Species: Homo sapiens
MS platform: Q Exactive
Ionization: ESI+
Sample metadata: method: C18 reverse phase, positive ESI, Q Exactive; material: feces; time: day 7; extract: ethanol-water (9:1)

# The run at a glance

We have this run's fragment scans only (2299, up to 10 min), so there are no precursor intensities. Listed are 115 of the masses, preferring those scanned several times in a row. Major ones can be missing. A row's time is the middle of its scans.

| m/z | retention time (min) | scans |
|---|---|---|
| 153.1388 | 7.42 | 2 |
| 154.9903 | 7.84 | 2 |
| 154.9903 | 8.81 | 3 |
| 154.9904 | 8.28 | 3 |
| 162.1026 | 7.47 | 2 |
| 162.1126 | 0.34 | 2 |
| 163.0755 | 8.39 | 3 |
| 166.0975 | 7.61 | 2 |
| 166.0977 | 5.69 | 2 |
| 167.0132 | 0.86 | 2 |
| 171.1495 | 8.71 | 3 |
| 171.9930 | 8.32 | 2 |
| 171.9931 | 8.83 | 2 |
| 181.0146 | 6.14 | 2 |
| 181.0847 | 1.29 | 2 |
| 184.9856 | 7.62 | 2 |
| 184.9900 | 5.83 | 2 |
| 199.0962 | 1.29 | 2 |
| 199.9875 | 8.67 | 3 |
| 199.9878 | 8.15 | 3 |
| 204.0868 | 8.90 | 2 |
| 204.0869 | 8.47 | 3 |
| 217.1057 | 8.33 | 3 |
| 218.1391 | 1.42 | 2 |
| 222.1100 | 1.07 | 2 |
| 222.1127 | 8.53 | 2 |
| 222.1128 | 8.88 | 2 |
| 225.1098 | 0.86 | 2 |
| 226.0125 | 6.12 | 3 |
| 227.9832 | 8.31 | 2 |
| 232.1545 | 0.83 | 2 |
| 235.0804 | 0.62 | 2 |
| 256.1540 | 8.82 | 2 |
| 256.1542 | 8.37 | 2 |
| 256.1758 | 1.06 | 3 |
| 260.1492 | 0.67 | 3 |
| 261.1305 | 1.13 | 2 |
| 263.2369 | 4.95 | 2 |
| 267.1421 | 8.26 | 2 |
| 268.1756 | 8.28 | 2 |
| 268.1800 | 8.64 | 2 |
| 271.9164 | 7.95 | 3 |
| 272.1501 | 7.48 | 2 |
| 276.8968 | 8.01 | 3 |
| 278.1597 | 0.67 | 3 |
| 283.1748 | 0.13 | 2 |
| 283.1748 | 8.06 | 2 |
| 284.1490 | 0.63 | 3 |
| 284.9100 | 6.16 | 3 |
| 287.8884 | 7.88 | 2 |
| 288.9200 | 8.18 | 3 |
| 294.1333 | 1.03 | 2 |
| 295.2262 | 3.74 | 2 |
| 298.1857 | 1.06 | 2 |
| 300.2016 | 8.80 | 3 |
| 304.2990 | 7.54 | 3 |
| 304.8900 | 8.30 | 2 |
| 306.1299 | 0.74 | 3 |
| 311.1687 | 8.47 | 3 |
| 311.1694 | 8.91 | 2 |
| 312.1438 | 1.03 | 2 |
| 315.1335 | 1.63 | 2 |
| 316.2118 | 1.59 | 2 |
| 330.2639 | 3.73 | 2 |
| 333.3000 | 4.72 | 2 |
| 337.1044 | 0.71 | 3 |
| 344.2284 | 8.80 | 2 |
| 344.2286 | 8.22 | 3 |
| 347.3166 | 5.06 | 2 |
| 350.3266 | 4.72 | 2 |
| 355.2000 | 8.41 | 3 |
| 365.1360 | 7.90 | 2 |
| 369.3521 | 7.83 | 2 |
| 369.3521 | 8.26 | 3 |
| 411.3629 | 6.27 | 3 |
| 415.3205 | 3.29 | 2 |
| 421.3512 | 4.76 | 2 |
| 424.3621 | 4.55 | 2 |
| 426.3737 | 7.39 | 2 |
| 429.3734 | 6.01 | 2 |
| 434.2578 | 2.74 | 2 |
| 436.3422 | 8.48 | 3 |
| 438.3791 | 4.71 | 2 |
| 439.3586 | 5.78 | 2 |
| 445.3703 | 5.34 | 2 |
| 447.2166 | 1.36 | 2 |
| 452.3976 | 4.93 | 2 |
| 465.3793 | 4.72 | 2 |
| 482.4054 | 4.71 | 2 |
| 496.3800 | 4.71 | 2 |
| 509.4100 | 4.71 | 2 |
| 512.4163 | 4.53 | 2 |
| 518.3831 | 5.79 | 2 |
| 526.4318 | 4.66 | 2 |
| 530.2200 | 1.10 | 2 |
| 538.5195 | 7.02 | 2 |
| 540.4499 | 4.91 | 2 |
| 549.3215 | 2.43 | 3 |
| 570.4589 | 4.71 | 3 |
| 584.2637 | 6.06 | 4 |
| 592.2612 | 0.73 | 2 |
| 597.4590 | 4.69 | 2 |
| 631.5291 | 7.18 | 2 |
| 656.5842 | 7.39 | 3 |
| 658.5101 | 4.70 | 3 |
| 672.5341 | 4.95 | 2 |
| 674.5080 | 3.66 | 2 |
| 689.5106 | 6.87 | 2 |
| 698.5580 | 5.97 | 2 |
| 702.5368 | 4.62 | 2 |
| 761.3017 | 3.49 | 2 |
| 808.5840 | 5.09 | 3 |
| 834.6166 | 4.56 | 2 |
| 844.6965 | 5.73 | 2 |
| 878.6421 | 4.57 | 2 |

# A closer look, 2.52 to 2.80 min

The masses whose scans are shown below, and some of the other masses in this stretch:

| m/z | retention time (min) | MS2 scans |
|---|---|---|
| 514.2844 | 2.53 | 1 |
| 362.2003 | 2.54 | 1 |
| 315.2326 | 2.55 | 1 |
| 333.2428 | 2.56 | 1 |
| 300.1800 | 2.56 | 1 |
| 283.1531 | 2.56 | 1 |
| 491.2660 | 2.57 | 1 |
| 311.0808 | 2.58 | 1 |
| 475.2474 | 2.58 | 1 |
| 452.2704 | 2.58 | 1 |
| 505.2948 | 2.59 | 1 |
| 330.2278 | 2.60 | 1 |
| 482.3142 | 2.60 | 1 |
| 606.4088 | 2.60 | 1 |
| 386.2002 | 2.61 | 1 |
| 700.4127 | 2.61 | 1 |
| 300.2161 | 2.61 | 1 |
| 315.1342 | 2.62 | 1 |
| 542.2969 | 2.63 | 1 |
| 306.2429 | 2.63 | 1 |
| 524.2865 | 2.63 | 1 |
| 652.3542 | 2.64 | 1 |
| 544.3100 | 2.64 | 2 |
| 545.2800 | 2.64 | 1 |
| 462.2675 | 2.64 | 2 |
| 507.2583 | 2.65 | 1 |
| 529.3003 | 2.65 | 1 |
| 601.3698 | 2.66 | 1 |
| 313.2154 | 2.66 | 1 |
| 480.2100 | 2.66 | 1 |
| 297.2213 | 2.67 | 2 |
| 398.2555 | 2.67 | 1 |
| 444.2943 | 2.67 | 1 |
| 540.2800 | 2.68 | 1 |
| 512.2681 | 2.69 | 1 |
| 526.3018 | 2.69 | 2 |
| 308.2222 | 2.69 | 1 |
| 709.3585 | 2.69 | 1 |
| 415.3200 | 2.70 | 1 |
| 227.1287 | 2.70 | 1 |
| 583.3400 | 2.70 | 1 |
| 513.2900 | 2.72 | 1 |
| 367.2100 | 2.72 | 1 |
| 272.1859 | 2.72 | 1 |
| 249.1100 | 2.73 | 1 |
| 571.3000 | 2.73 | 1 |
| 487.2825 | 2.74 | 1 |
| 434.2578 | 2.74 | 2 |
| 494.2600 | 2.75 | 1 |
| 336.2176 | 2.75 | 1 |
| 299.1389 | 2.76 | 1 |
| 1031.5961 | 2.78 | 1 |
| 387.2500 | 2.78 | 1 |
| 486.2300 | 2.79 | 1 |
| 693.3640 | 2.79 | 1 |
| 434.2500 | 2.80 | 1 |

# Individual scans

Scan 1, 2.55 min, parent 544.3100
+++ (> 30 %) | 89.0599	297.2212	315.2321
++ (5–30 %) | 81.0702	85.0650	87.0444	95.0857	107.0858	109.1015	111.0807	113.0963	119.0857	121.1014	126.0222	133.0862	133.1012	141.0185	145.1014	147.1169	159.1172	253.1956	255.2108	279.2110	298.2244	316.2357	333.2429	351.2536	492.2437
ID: Best ion formula, uncertain: C27H46NO10+. Another ion of the same compound would help confirm this.
Peak assignments: 351.2536 = C21H35O4+; 333.2429 = C21H33O3+; 315.2321 = C21H31O2+; 297.2212 = C21H29O+; 279.2110 = C21H27+; 255.2108 = C19H27+; 253.1956 = C19H25+; 159.1172 = C12H15+; 147.1169 = C11H15+; 145.1014 = C11H13+; 141.0185 = C6H5O4+; 133.1012 = C10H13+; 133.0862 = C6H13O3+; 121.1014 = C9H13+; 119.0857 = C9H11+; 113.0963 = C7H13O+; 111.0807 = C7H11O+; 109.1015 = C8H13+; 107.0858 = C8H11+; 95.0857 = C7H11+; 89.0599 = C4H9O2+; 87.0444 = C4H7O2+; 85.0650 = C5H9O+; 81.0702 = C6H9+

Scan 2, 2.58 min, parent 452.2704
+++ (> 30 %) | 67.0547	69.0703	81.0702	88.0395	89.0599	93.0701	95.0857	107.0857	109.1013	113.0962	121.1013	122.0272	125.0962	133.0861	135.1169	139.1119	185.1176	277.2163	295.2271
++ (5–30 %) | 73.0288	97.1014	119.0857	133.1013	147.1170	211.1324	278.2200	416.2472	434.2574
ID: Likely formula C21H41NO7S ([M+H]+, ion C21H42NO7S+).
Peak assignments: 434.2574 = C21H40NO6S+; 416.2472 = C21H38NO5S+; 295.2271 = C18H31O3+; 277.2163 = C18H29O2+; 211.1324 = C12H19O3+; 185.1176 = C10H17O3+; 147.1170 = C11H15+; 139.1119 = C9H15O+; 135.1169 = C10H15+; 133.1013 = C10H13+; 133.0861 = C6H13O3+; 125.0962 = C8H13O+; 122.0272 = C3H8NO2S+; 121.1013 = C9H13+; 119.0857 = C9H11+; 113.0962 = C7H13O+; 109.1013 = C8H13+; 107.0857 = C8H11+; 97.1014 = C7H13+; 95.0857 = C7H11+; 93.0701 = C7H9+; 89.0599 = C4H9O2+; 88.0395 = C3H6NO2+; 81.0702 = C6H9+; 73.0288 = C3H5O2+; 69.0703 = C5H9+; 67.0547 = C5H7+

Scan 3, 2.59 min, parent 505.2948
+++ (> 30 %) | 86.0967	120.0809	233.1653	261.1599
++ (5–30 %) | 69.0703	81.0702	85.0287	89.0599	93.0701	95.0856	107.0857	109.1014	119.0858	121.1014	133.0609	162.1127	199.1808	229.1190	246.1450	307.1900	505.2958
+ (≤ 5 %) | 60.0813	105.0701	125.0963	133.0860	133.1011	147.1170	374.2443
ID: Fragments with one fitting formula: 121.1014 C9H13+, 120.0809 C8H10N+, 119.0858 C9H11+, 109.1014 C8H13+, 107.0857 C8H11+, 95.0856 C7H11+, 93.0701 C7H9+, 89.0599 C4H9O2+, 86.0967 C5H12N+, 85.0287 C4H5O2+, 81.0702 C6H9+, 69.0703 C5H9+. Candidate ion formulas, none certain: C24H45N2O7S+, score 0.10. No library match.

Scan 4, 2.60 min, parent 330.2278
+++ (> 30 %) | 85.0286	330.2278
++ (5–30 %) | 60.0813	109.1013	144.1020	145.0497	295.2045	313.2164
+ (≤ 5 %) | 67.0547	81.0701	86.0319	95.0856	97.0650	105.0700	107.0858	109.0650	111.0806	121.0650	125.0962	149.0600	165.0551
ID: [M+H]+ of CAR 10:1;O, C17H31NO5 (rule-based lipid annotation).
Peak assignments: 330.2278 = C17H32NO5+ (precursor); 145.0497 = C6H9O4+; 144.1020 = C7H14NO2+; 121.0650 = C8H9O+; 111.0806 = C7H11O+; 109.1013 = C8H13+; 109.0650 = C7H9O+; 95.0856 = C7H11+; 85.0286 = C4H5O2+; 81.0701 = C6H9+; 60.0813 = C3H10N+

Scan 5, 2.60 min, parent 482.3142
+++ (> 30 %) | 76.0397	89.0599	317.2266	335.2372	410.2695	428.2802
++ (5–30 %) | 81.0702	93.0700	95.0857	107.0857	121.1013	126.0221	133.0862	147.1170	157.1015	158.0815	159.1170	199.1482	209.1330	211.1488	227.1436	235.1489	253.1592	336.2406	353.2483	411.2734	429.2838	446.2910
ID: Likely formula C26H43NO7 ([M+H]+, ion C26H44NO7+). Class: Steroids and steroid derivatives.
Peak assignments: 446.2910 = C26H40NO5+; 428.2802 = C26H38NO4+; 410.2695 = C26H36NO3+; 353.2483 = C24H33O2+; 335.2372 = C24H31O+; 317.2266 = C24H29+; 253.1592 = C18H21O+; 235.1489 = C18H19+; 227.1436 = C16H19O+; 211.1488 = C16H19+; 209.1330 = C16H17+; 199.1482 = C15H19+; 159.1170 = C12H15+; 158.0815 = C7H12NO3+; 157.1015 = C12H13+; 147.1170 = C11H15+; 121.1013 = C9H13+; 107.0857 = C8H11+; 95.0857 = C7H11+; 93.0700 = C7H9+; 81.0702 = C6H9+; 76.0397 = C2H6NO2+

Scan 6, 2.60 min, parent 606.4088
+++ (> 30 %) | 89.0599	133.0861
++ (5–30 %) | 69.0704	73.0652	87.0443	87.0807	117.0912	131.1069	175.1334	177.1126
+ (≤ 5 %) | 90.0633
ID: Likely formula C27H56O13 ([M+NH4]+, ion C27H60NO13+). Class: Organooxygen compounds.
Peak assignments: 177.1126 = C8H17O4+; 175.1334 = C9H19O3+; 133.0861 = C6H13O3+; 131.1069 = C7H15O2+; 117.0912 = C6H13O2+; 89.0599 = C4H9O2+; 87.0807 = C5H11O+; 87.0443 = C4H7O2+; 73.0652 = C4H9O+; 69.0704 = C5H9+
Structure candidates for C27H56O13 [M+NH4]+, most likely first: CCCOCCOCCOCCOCCOCCOCCOCCOCCOCCOCCOCCOCCO, p=28%; CC(C)OCCOCCOCCOCCOCCOCCOCCOCCOCCOCCOCCOCCO, p=24%; none of these, p=48%

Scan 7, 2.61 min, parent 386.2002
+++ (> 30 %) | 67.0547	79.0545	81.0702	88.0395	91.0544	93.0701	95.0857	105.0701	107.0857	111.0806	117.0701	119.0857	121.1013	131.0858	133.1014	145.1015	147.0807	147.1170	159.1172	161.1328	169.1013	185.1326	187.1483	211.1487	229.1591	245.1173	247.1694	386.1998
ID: Likely formula C19H31NO5S ([M+H]+, ion C19H32NO5S+).
Peak assignments: 386.1998 = C19H32NO5S+ (precursor); 247.1694 = C16H23O2+; 229.1591 = C16H21O+; 211.1487 = C16H19+; 187.1483 = C14H19+; 185.1326 = C14H17+; 169.1013 = C13H13+; 161.1328 = C12H17+; 159.1172 = C12H15+; 147.1170 = C11H15+; 147.0807 = C10H11O+; 145.1015 = C11H13+; 133.1014 = C10H13+; 131.0858 = C10H11+; 121.1013 = C9H13+; 119.0857 = C9H11+; 117.0701 = C9H9+; 111.0806 = C7H11O+; 107.0857 = C8H11+; 105.0701 = C8H9+; 95.0857 = C7H11+; 93.0701 = C7H9+; 91.0544 = C7H7+; 88.0395 = C3H6NO2+; 81.0702 = C6H9+; 79.0545 = C6H7+; 67.0547 = C5H7+
Structure candidates for C19H31NO5S [M+H]+, most likely first: CC1CCCC=CC2CCCC2C(O)C(SCC(N)C(=O)O)CC(=O)O1 (in silico), p=15%; none of these, p=85%

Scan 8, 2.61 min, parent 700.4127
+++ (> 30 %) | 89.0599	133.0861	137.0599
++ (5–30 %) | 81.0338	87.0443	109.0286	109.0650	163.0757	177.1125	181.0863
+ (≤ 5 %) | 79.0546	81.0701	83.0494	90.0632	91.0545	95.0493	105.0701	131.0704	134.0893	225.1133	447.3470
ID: Fragments with one fitting formula: 89.0599 C4H9O2+, 87.0443 C4H7O2+, 81.0338 C5H5O+. Formula: undetermined. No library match.

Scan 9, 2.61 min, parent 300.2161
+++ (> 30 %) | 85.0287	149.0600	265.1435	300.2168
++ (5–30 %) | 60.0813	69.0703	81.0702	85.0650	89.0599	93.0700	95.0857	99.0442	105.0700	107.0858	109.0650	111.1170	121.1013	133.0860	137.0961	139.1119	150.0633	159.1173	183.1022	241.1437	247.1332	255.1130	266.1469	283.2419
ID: Lipid: CAR 9:1 (C16H29NO4, [M+H]+). The chain is known only by its carbons and double bonds.
Peak assignments: 300.2168 = C16H30NO4+ (precursor); 241.1437 = C13H21O4+; 183.1022 = C10H15O3+; 159.1173 = C12H15+; 149.0600 = C9H9O2+; 139.1119 = C9H15O+; 137.0961 = C9H13O+; 121.1013 = C9H13+; 111.1170 = C8H15+; 109.0650 = C7H9O+; 107.0858 = C8H11+; 105.0700 = C8H9+; 99.0442 = C5H7O2+; 95.0857 = C7H11+; 93.0700 = C7H9+; 85.0650 = C5H9O+; 85.0287 = C4H5O2+; 81.0702 = C6H9+; 69.0703 = C5H9+; 60.0813 = C3H10N+

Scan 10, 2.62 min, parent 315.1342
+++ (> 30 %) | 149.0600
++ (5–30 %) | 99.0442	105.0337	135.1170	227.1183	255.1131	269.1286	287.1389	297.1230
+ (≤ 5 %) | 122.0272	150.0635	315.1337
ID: Best ion formula, uncertain: C17H19N2O4+.
Peak assignments: 315.1337 = C17H19N2O4+ (precursor); 297.1230 = C17H17N2O3+; 287.1389 = C16H19N2O3+; 269.1286 = C16H17N2O2+; 255.1131 = C15H15N2O2+; 227.1183 = C14H15N2O+; 149.0600 = C9H9O2+; 135.1170 = C10H15+; 105.0337 = C7H5O+; 99.0442 = C5H7O2+

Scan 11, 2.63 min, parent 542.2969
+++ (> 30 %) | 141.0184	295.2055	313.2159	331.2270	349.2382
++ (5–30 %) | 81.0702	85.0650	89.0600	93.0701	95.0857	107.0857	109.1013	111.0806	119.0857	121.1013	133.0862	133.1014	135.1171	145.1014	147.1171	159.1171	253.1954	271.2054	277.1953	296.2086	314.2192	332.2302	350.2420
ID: Likely formula C27H40O10 ([M+NH4]+, ion C27H44NO10+).
Peak assignments: 349.2382 = C21H33O4+; 331.2270 = C21H31O3+; 313.2159 = C21H29O2+; 295.2055 = C21H27O+; 277.1953 = C21H25+; 271.2054 = C19H27O+; 253.1954 = C19H25+; 159.1171 = C12H15+; 147.1171 = C11H15+; 145.1014 = C11H13+; 141.0184 = C6H5O4+; 135.1171 = C10H15+; 133.1014 = C10H13+; 133.0862 = C6H13O3+; 121.1013 = C9H13+; 119.0857 = C9H11+; 111.0806 = C7H11O+; 109.1013 = C8H13+; 107.0857 = C8H11+; 95.0857 = C7H11+; 93.0701 = C7H9+; 89.0600 = C4H9O2+; 85.0650 = C5H9O+; 81.0702 = C6H9+
Structure candidates for C27H40O10 [M+NH4]+, most likely first: CC12CC(=O)C3C(CCC4CC(O)CCC43C)C1CCC2C(=O)COC1OC(C(=O)O)C(O)C(O)C1O, p=25%; CC12CC(=O)C3C(CCC4CC(OC5OC(C(=O)O)C(O)C(O)C5O)CCC43C)C1CCC2C(=O)CO, p=15%; none of these, p=60%

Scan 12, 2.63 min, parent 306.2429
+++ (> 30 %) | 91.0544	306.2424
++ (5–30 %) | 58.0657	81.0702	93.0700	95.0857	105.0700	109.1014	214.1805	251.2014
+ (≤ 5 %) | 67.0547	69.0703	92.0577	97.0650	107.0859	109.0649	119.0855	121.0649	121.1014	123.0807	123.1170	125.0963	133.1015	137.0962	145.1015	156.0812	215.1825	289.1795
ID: Likely formula C19H32NO2 ([M]+, ion C19H32NO2+). A better scan would help confirm this.
Peak assignments: 306.2424 = C19H32NO2+ (precursor); 251.2014 = C16H27O2+; 214.1805 = C12H24NO2+; 156.0812 = C11H10N+; 145.1015 = C11H13+; 137.0962 = C9H13O+; 133.1015 = C10H13+; 125.0963 = C8H13O+; 123.1170 = C9H15+; 123.0807 = C8H11O+; 121.1014 = C9H13+; 121.0649 = C8H9O+; 119.0855 = C9H11+; 109.1014 = C8H13+; 109.0649 = C7H9O+; 107.0859 = C8H11+; 105.0700 = C8H9+; 97.0650 = C6H9O+; 95.0857 = C7H11+; 93.0700 = C7H9+; 91.0544 = C7H7+; 81.0702 = C6H9+; 69.0703 = C5H9+; 67.0547 = C5H7+; 58.0657 = C3H8N+
Structure candidates for C19H32NO2 [M]+, most likely first: C[N+](C)(CCCCCCCCCC(=O)O)Cc1ccccc1 (in silico), p=12%; none of these, p=88%

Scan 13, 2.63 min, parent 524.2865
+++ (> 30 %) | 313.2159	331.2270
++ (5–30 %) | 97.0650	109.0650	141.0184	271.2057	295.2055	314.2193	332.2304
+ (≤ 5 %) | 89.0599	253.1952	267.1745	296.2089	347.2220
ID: Likely formula C27H38O9 ([M+NH4]+, ion C27H42NO9+).
Peak assignments: 331.2270 = C21H31O3+; 313.2159 = C21H29O2+; 295.2055 = C21H27O+; 271.2057 = C19H27O+; 267.1745 = C19H23O+; 253.1952 = C19H25+; 141.0184 = C6H5O4+; 109.0650 = C7H9O+; 97.0650 = C6H9O+
Structure candidates for C27H38O9 [M+NH4]+, most likely first: 11-Hydroxyprogesterone 11-glucuronide, CC(=O)C1CCC2C3CCC4=CC(=O)CCC4(C)C3C(OC3OC(C(=O)O)C(O)C(O)C3O)CC12C, p=43%; none of these, p=57%

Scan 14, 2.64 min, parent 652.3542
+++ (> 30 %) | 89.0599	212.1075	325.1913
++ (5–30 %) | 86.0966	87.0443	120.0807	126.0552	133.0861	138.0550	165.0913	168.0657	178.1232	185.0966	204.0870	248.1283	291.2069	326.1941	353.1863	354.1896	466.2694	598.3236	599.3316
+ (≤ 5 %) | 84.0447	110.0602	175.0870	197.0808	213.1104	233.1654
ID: Precursor loses 3 H2O to 598.3236. Fragments with one fitting formula: 120.0807 C8H10N+, 89.0599 C4H9O2+, 87.0443 C4H7O2+, 86.0966 C5H12N+. Formula: undetermined. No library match.

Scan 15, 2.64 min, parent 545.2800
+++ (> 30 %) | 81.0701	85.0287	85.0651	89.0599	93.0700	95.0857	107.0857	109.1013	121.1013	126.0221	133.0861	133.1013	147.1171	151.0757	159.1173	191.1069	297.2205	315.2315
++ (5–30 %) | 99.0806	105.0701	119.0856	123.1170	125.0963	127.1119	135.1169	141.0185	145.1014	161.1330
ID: Fragments with one fitting formula: 161.1330 C12H17+, 159.1173 C12H15+, 147.1171 C11H15+, 145.1014 C11H13+, 135.1169 C10H15+, 133.1013 C10H13+, 123.1170 C9H15+, 121.1013 C9H13+, 119.0856 C9H11+, 109.1013 C8H13+, 107.0857 C8H11+, 105.0701 C8H9+, 95.0857 C7H11+, 93.0700 C7H9+, 89.0599 C4H9O2+, 85.0651 C5H9O+, 85.0287 C4H5O2+, 81.0701 C6H9+. Formula: undetermined. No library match.

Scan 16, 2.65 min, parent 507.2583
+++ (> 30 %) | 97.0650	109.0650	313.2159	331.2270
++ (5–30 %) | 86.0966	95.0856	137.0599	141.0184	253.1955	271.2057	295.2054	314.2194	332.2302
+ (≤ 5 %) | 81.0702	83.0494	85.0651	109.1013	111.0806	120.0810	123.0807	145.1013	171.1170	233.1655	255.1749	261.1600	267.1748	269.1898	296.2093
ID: Appears at about the same time as scan 11, and together they fit one molecule, C27H40O10, as [M+NH4]+ there and [M+H-H2O]+ here. The ion is then C27H39O9+.
Peak assignments: 331.2270 = C21H31O3+; 313.2159 = C21H29O2+; 295.2054 = C21H27O+; 271.2057 = C19H27O+; 267.1748 = C19H23O+; 253.1955 = C19H25+; 171.1170 = C13H15+; 141.0184 = C6H5O4+; 137.0599 = C8H9O2+; 123.0807 = C8H11O+; 109.0650 = C7H9O+; 97.0650 = C6H9O+; 95.0856 = C7H11+; 85.0651 = C5H9O+; 83.0494 = C5H7O+
Structure candidates for C27H38O9 [M+H]+, most likely first: 11-Hydroxyprogesterone 11-glucuronide, CC(=O)C1CCC2C3CCC4=CC(=O)CCC4(C)C3C(OC3OC(C(=O)O)C(O)C(O)C3O)CC12C, p=26%; none of these, p=74%

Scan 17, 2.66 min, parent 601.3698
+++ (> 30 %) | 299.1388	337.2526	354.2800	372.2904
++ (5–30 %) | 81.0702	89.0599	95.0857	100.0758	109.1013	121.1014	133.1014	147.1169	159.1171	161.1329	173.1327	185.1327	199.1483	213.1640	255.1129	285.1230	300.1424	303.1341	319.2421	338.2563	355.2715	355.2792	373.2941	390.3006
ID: Likely formula C30H49NO10 ([M+NH4]+, ion C30H53N2O10+).
Peak assignments: 390.3006 = C24H40NO3+; 372.2904 = C24H38NO2+; 319.2421 = C24H31+; 303.1341 = C16H19N2O4+; 299.1388 = C17H19N2O3+; 285.1230 = C16H17N2O3+; 255.1129 = C15H15N2O2+; 213.1640 = C16H21+; 199.1483 = C15H19+; 185.1327 = C14H17+; 173.1327 = C13H17+; 161.1329 = C12H17+; 159.1171 = C12H15+; 147.1169 = C11H15+; 133.1014 = C10H13+; 121.1014 = C9H13+; 109.1013 = C8H13+; 100.0758 = C5H10NO+; 95.0857 = C7H11+; 89.0599 = C4H9O2+; 81.0702 = C6H9+

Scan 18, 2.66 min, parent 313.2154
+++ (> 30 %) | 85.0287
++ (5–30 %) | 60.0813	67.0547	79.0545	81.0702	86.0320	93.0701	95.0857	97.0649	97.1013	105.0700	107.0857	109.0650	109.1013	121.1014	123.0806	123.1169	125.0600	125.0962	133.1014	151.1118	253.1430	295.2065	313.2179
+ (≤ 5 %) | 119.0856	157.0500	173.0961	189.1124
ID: Best ion formula, uncertain: C21H29O2+.
Peak assignments: 313.2179 = C21H29O2+ (precursor); 295.2065 = C21H27O+; 173.0961 = C12H13O+; 151.1118 = C10H15O+; 133.1014 = C10H13+; 125.0962 = C8H13O+; 125.0600 = C7H9O2+; 123.1169 = C9H15+; 123.0806 = C8H11O+; 121.1014 = C9H13+; 119.0856 = C9H11+; 109.1013 = C8H13+; 109.0650 = C7H9O+; 107.0857 = C8H11+; 105.0700 = C8H9+; 97.1013 = C7H13+; 97.0649 = C6H9O+; 95.0857 = C7H11+; 93.0701 = C7H9+; 85.0287 = C4H5O2+; 81.0702 = C6H9+; 79.0545 = C6H7+; 67.0547 = C5H7+

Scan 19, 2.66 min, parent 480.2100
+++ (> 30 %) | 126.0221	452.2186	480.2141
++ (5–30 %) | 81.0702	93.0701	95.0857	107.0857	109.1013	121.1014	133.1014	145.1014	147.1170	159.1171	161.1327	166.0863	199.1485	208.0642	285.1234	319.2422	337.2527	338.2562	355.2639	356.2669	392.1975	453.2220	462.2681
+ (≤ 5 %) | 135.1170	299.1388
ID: Fragments with one fitting formula: 161.1327 C12H17+, 159.1171 C12H15+, 147.1170 C11H15+, 145.1014 C11H13+, 133.1014 C10H13+, 121.1014 C9H13+, 109.1013 C8H13+, 107.0857 C8H11+, 95.0857 C7H11+, 93.0701 C7H9+, 81.0702 C6H9+. Formula: undetermined. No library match.

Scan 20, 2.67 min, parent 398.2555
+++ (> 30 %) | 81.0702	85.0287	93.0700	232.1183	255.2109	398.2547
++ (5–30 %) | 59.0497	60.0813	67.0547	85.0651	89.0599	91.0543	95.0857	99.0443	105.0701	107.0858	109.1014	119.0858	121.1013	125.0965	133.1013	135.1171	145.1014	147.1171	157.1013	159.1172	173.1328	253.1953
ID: CAR 14:3;O2, C21H35NO6, [M+H]+; acylcarnitine by its class-specific fragments. The places of the oxygens and of any double bond are not determined.
Peak assignments: 398.2547 = C21H36NO6+ (precursor); 255.2109 = C19H27+; 253.1953 = C19H25+; 232.1183 = C10H18NO5+; 173.1328 = C13H17+; 159.1172 = C12H15+; 157.1013 = C12H13+; 147.1171 = C11H15+; 145.1014 = C11H13+; 135.1171 = C10H15+; 133.1013 = C10H13+; 125.0965 = C8H13O+; 121.1013 = C9H13+; 119.0858 = C9H11+; 109.1014 = C8H13+; 107.0858 = C8H11+; 105.0701 = C8H9+; 99.0443 = C5H7O2+; 95.0857 = C7H11+; 93.0700 = C7H9+; 91.0543 = C7H7+; 85.0651 = C5H9O+; 85.0287 = C4H5O2+; 81.0702 = C6H9+; 67.0547 = C5H7+; 60.0813 = C3H10N+; 59.0497 = C3H7O+

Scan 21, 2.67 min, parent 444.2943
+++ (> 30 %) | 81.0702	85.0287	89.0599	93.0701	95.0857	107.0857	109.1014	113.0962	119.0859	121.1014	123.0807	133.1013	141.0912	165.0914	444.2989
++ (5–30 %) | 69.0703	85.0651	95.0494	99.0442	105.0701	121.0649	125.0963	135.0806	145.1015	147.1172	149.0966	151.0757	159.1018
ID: Best ion formula, uncertain: C23H42NO7+. A better scan would help confirm this.
Peak assignments: 444.2989 = C23H42NO7+ (precursor); 165.0914 = C10H13O2+; 159.1018 = C8H15O3+; 151.0757 = C9H11O2+; 149.0966 = C10H13O+; 147.1172 = C11H15+; 145.1015 = C11H13+; 141.0912 = C8H13O2+; 135.0806 = C9H11O+; 133.1013 = C10H13+; 125.0963 = C8H13O+; 123.0807 = C8H11O+; 121.1014 = C9H13+; 121.0649 = C8H9O+; 119.0859 = C9H11+; 113.0962 = C7H13O+; 109.1014 = C8H13+; 107.0857 = C8H11+; 105.0701 = C8H9+; 99.0442 = C5H7O2+; 95.0857 = C7H11+; 95.0494 = C6H7O+; 93.0701 = C7H9+; 89.0599 = C4H9O2+; 85.0651 = C5H9O+; 85.0287 = C4H5O2+; 81.0702 = C6H9+; 69.0703 = C5H9+

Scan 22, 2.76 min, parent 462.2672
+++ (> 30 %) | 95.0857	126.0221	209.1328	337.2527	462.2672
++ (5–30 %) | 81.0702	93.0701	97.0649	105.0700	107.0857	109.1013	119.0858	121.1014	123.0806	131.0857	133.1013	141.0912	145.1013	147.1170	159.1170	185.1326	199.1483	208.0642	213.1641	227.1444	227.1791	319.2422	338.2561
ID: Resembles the [M+H-2H2O]+ spectrum of (((7a,12b)-7,12-dihydroxy-24-oxocholan-24-yl)amino)ethanesulfonic acid (CC(CCC(=O)NCCS(=O)(=O)O)C1CCC2C3C(O)CC4CCCCC4(C)C3CC(O)C12C, m/z 464.2829); the precursor differs by -H2. Ion formula C26H40NO4S+. Treat the relationship as a lead only.
Peak assignments: 462.2672 = C26H40NO4S+ (precursor); 337.2527 = C24H33O+; 319.2422 = C24H31+; 227.1791 = C17H23+; 227.1444 = C16H19O+; 213.1641 = C16H21+; 209.1328 = C16H17+; 208.0642 = C7H14NO4S+; 199.1483 = C15H19+; 185.1326 = C14H17+; 159.1170 = C12H15+; 147.1170 = C11H15+; 145.1013 = C11H13+; 133.1013 = C10H13+; 131.0857 = C10H11+; 126.0221 = C2H8NO3S+; 121.1014 = C9H13+; 119.0858 = C9H11+; 109.1013 = C8H13+; 107.0857 = C8H11+; 105.0700 = C8H9+; 95.0857 = C7H11+; 93.0701 = C7H9+; 81.0702 = C6H9+

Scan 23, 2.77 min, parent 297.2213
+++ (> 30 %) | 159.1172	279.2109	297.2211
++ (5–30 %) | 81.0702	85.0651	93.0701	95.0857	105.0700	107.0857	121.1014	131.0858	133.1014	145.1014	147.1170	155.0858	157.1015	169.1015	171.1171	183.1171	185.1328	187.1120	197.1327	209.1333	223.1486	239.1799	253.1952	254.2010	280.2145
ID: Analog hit: pregnenolone | CC(=O)C1CCC2C3CC=C4CC(O)CCC4(C)C3CCC12C | [M+H-H2O]+ | delta -2.0157 | -H2. Ion formula C21H29O+. Treat the relationship as a lead only.
Peak assignments: 297.2211 = C21H29O+ (precursor); 279.2109 = C21H27+; 253.1952 = C19H25+; 239.1799 = C18H23+; 223.1486 = C17H19+; 209.1333 = C16H17+; 197.1327 = C15H17+; 187.1120 = C13H15O+; 185.1328 = C14H17+; 183.1171 = C14H15+; 171.1171 = C13H15+; 169.1015 = C13H13+; 159.1172 = C12H15+; 157.1015 = C12H13+; 155.0858 = C12H11+; 147.1170 = C11H15+; 145.1014 = C11H13+; 133.1014 = C10H13+; 131.0858 = C10H11+; 121.1014 = C9H13+; 107.0857 = C8H11+; 105.0700 = C8H9+; 95.0857 = C7H11+; 93.0701 = C7H9+; 85.0651 = C5H9O+; 81.0702 = C6H9+

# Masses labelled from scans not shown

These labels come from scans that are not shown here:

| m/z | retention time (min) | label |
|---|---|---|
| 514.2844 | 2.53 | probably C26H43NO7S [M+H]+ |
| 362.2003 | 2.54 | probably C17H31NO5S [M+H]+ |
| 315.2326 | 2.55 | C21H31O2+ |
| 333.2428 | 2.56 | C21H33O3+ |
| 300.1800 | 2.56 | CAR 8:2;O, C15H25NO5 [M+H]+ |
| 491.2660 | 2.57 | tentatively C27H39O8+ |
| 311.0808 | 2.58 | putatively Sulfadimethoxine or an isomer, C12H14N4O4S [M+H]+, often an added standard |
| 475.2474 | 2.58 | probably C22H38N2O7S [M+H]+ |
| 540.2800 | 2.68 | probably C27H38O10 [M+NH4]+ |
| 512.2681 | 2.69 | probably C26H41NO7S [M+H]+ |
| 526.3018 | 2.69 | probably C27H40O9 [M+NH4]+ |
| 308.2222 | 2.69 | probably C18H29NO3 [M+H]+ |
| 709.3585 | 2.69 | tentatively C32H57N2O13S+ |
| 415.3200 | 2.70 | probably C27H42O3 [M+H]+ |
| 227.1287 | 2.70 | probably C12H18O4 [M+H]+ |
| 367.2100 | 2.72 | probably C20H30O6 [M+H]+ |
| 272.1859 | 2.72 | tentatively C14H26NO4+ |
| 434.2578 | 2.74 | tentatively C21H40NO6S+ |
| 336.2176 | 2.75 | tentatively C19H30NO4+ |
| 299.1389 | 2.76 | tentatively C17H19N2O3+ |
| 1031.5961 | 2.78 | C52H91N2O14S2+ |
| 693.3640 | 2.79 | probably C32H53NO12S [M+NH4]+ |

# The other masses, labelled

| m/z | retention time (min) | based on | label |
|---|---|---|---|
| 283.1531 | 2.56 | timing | probably [M+H-NH3]+ of the molecule that gives 300.1800 (CAR 8:2;O) |
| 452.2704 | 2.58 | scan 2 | probably C21H41NO7S [M+H]+ |
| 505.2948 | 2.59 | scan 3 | unlabelled |
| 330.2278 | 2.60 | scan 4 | CAR 10:1;O, C17H31NO5 [M+H]+ |
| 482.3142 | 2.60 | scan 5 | probably C26H43NO7 [M+H]+ |
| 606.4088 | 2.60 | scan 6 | probably C27H56O13 [M+NH4]+ |
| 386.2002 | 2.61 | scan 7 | probably C19H31NO5S [M+H]+ |
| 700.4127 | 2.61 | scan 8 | unlabelled |
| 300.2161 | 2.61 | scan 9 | CAR 9:1, C16H29NO4 [M+H]+ |
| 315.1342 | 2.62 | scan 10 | tentatively C17H19N2O4+ |
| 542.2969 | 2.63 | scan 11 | probably C27H40O10 [M+NH4]+ |
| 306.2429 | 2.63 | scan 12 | probably C19H32NO2 [M]+ |
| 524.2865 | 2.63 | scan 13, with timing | probably [M+NH4]+ of the molecule that gives 507.2583 (C27H38O9) |
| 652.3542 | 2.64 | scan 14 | unlabelled |
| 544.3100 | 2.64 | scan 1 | tentatively C27H46NO10+ |
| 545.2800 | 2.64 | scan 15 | unlabelled |
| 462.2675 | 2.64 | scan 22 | C26H40NO4S+ |
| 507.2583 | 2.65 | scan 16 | probably C27H38O9 [M+H]+ |
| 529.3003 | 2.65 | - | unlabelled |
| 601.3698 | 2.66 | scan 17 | probably C30H49NO10 [M+NH4]+ |
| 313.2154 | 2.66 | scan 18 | tentatively C21H29O2+ |
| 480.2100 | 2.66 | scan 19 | unlabelled |
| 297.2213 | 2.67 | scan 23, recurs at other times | C21H29O+ (perhaps background, or a peak's tail) |
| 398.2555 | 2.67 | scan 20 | CAR 14:3;O2, C21H35NO6 [M+H]+ |
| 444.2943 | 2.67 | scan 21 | tentatively C23H42NO7+ |
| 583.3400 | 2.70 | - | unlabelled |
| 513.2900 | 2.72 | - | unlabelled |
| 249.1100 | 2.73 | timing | probably [M+Na]+ of the molecule that gives 227.1287 (C12H18O4) |
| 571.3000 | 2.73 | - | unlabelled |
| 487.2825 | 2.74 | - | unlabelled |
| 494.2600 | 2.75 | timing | probably [M+H-H2O]+ of the molecule that gives 512.2681 (C26H41NO7S) |
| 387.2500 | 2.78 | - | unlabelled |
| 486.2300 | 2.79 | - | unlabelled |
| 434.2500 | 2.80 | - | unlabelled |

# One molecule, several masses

- At 2.56 min, 2 masses probably come from one molecule, CAR 8:2;O (C15H25NO5): 300.1800 [M+H]+ and 283.1531 [M+H-NH3]+.
- At 2.65 min, 2 masses probably come from one molecule, C27H38O9: 507.2583 [M+H]+ and 524.2865 [M+NH4]+.
- At 2.69 min, 2 masses probably come from one molecule, C26H41NO7S: 512.2681 [M+H]+ and 494.2600 [M+H-H2O]+.
- At 2.70 min, 2 masses probably come from one molecule, C12H18O4: 227.1287 [M+H]+ and 249.1100 [M+Na]+.